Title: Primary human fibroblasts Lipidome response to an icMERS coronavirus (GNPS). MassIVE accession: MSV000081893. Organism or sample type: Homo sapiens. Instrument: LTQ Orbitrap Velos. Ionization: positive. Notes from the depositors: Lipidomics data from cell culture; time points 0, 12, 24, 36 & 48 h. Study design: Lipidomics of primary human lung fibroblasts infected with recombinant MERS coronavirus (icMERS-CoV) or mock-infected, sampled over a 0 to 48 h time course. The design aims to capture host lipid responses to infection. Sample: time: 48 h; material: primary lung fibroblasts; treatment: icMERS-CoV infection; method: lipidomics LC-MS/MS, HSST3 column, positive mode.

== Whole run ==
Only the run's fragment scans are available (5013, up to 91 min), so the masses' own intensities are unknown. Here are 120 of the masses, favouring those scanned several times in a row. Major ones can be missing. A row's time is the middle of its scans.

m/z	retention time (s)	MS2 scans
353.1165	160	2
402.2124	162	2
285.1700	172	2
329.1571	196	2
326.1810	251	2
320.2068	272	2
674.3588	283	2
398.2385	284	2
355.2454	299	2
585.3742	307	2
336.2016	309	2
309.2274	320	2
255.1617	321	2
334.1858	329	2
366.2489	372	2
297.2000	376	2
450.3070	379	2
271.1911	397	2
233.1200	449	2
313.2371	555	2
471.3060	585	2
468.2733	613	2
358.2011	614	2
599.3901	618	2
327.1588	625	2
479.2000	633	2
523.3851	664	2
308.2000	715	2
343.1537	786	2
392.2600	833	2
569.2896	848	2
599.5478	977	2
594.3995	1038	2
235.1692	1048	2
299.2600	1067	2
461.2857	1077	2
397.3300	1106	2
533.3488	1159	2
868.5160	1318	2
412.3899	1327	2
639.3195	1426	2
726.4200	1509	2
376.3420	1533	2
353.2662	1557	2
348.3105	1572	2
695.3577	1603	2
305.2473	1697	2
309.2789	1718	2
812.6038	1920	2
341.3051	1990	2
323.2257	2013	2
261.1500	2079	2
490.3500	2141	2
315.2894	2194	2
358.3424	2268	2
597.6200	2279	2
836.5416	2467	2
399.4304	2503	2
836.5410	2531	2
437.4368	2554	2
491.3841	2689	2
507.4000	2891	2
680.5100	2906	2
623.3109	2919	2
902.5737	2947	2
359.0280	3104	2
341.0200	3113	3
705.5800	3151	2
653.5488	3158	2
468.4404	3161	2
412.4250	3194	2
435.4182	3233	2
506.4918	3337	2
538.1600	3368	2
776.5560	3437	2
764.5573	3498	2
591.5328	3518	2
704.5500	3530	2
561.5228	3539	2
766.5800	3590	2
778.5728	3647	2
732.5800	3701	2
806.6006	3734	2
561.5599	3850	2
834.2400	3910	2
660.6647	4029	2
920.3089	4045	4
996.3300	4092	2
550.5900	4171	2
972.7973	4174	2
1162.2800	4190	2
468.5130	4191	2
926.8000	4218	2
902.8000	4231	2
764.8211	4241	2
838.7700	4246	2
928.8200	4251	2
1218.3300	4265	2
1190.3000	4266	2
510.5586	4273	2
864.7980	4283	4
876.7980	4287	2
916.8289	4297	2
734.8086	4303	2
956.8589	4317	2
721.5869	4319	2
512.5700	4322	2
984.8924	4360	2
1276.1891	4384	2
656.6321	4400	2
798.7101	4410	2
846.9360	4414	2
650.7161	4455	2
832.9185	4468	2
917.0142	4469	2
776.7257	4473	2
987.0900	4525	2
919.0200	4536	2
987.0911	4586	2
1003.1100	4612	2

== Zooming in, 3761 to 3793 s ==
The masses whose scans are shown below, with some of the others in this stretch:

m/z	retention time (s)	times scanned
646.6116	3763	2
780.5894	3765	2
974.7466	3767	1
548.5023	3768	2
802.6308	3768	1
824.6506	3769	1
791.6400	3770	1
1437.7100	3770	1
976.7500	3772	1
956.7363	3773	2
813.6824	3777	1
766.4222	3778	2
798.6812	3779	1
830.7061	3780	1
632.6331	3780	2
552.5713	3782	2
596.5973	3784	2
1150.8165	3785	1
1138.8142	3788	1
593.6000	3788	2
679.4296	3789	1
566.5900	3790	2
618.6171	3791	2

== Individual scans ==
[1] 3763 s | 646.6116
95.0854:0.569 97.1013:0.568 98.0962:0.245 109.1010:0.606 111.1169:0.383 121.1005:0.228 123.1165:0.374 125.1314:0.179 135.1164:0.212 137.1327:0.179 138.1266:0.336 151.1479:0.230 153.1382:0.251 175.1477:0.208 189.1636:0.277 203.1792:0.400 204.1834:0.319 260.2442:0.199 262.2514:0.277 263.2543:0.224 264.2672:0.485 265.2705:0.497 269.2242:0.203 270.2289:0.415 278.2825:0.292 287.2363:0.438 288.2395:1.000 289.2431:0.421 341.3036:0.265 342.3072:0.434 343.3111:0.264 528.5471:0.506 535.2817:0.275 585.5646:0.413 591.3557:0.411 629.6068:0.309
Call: [M+H]+ of Cer 42:3;O2, C42H79NO3 (rule-based lipid annotation). Sum composition; the individual chains are not resolved.
Peak formulas, by exact mass:
  95.0854 C7H11+
  97.1013 C7H13+
  98.0962 C6H12N+
  109.1010 C8H13+
  111.1169 C8H15+
  121.1005 C9H13+
  123.1165 C9H15+
  125.1314 C9H17+
  135.1164 C10H15+
  137.1327 C10H17+
  138.1266 C9H16N+
  151.1479 C11H19+
  175.1477 C13H19+
  189.1636 C14H21+
  203.1792 C15H23+
  262.2514 C18H32N+
  264.2672 C18H34N+
  269.2242 C20H29+
  278.2825 C19H36N+
  287.2363 C20H31O+
  341.3036 C21H41O3+
  528.5471 C37H70N+

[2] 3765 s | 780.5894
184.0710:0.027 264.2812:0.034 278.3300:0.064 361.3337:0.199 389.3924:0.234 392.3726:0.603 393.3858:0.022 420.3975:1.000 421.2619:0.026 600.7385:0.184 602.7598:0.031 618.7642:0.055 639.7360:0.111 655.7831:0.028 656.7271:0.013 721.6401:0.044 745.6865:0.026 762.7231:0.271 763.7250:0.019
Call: Ion formula probably C45H83NO7P+.

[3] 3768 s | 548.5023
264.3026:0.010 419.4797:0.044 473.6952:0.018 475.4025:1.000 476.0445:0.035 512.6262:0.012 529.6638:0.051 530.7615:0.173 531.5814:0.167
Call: Ion formula probably C35H66NO3+. This scan alone may not settle the call.

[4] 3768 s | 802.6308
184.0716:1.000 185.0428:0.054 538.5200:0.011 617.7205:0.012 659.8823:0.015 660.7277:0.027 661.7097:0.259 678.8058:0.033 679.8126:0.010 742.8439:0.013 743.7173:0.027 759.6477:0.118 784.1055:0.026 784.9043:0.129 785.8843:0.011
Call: [M+H]+ of PC 37:1, C45H88NO8P (rule-based lipid annotation).
Peak formulas, by exact mass:
  184.0716 C5H15NO4P+
  185.0428 C8H9O5+

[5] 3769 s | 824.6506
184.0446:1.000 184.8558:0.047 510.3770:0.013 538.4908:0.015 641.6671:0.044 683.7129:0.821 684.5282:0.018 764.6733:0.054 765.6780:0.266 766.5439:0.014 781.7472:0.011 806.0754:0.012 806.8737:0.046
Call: Ion formula probably C48H91NO7P+. This scan alone may not settle the call.

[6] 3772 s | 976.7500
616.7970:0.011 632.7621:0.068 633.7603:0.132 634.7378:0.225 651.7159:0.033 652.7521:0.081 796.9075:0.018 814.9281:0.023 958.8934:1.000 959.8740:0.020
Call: Ion formula probably C54H104NO13+. The selected precursor is its M+2 isotope peak.

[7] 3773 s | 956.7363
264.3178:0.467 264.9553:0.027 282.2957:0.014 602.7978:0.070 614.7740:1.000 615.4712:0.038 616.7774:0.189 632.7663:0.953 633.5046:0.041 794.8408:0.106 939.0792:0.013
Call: Composition C54H102NO12+; not identified further. This scan alone may not settle the call. Some main peaks are unassigned, so the spectrum may be mixed.

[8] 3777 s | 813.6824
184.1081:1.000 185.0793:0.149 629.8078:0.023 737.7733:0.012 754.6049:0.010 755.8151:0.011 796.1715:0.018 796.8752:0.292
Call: A weak lead: SM 42:2;O2, C47H93N2O6P, [M+H]+. This scan alone may not settle the call.
Peak formulas, by exact mass:
  184.1081 C6H19NO3P+

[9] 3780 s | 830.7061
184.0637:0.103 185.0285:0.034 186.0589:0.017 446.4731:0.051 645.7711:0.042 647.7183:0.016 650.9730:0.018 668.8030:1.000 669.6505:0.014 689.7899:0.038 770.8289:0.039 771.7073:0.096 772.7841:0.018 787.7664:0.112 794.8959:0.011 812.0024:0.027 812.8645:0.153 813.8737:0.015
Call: Ion formula probably C47H97N3O6P+. Another ion of the same compound would help confirm this. Some main peaks are unassigned, so the spectrum may be mixed.

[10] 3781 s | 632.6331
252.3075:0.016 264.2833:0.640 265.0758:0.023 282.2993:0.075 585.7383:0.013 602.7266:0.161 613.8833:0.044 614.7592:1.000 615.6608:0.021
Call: Composition C42H82NO2+; not identified further. This scan alone may not settle the call. Some main peaks are unassigned, so the spectrum may be mixed.

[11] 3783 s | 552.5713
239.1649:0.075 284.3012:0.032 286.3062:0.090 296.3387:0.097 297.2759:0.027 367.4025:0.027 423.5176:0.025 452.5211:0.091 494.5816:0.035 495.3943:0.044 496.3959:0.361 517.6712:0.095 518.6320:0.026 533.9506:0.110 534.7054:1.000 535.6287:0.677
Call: Ion formula probably C36H74NO2+.

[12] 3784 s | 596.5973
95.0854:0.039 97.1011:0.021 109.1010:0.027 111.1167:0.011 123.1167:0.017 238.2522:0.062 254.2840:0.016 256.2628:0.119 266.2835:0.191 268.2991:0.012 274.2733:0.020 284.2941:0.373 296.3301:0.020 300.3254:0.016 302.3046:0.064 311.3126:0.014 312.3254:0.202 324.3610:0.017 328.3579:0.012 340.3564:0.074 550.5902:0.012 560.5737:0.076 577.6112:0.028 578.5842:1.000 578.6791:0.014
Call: Ion C38H78NO3+, likely [M+H]+ of C38H77NO3; structure open. Likely class: Sphingolipids.
Peak formulas, by exact mass:
  238.2522 C16H32N+
  256.2628 C16H34NO+
  266.2835 C18H36N+
  284.2941 C18H38NO+
  302.3046 C18H40NO2+
  312.3254 C20H42NO+
  340.3564 C22H46NO+
  560.5737 C38H74NO+
  578.5842 C38H76NO2+

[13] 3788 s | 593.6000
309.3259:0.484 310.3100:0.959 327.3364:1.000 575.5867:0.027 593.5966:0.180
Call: Tentatively CCCCCCCCCCCCCCCCCC(=O)NCCNC(=O)CCCCCCCCCCCCCCCCC or a related isomer (C38H76N2O2, [M+H]+). Likely class: Fatty Acyls.
Possible structures for C38H76N2O2 [M+H]+ (probability):
  43% CCCCCCCCCCCCCCCCCC(=O)NCCNC(=O)CCCCCCCCCCCCCCCCC
  57% none of these
Peak formulas, by exact mass:
  309.3259 C20H41N2+
  310.3100 C20H40NO+
  327.3364 C20H43N2O+
  593.5966 C38H77N2O2+ precursor

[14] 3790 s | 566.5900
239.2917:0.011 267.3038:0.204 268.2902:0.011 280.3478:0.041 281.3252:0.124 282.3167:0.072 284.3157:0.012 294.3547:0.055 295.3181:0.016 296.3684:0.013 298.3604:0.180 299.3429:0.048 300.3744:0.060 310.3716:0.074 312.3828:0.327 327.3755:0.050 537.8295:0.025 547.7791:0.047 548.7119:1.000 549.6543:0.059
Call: Composition C37H76NO2+; not identified further. This scan alone may not settle the call.

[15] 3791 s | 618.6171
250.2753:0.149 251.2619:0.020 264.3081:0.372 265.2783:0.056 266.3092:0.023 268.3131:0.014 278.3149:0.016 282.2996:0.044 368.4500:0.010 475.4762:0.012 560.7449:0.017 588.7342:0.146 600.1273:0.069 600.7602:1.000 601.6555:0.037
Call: Composition C41H80NO2+; not identified further. This scan alone may not settle the call. Some main peaks are unassigned, so the spectrum may be mixed.

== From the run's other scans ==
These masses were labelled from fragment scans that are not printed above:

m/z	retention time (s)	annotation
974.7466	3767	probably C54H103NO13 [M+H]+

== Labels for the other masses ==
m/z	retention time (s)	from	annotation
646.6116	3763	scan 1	Cer 42:3;O2, C42H79NO3 [M+H]+
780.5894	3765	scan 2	tentatively C45H83NO7P+
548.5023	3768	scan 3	tentatively C35H66NO3+
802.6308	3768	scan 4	PC 37:1, C45H88NO8P [M+H]+
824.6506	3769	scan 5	tentatively C48H91NO7P+
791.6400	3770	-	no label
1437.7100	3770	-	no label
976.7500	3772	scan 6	perhaps an isotope peak of C54H104NO13+
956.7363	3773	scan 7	probably C54H102NO12+ (the spectrum may be mixed)
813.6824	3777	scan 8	tentatively SM 42:2;O2, C47H93N2O6P [M+H]+
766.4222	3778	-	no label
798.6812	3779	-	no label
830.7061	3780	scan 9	tentatively C47H97N3O6P+ (the spectrum may be mixed)
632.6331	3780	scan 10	probably C42H82NO2+ (the spectrum may be mixed)
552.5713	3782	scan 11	tentatively C36H74NO2+
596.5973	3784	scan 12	probably C38H77NO3 [M+H]+
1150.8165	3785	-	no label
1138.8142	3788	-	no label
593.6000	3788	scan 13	tentatively CCCCCCCCCCCCCCCCCC(=O)NCCNC(=O)CCCCCCCCCCCCCCCCC or an isomer, C38H76N2O2 [M+H]+, usually a lab contaminant
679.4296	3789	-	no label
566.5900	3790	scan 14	probably C37H76NO2+
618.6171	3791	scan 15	probably C41H80NO2+ (the spectrum may be mixed)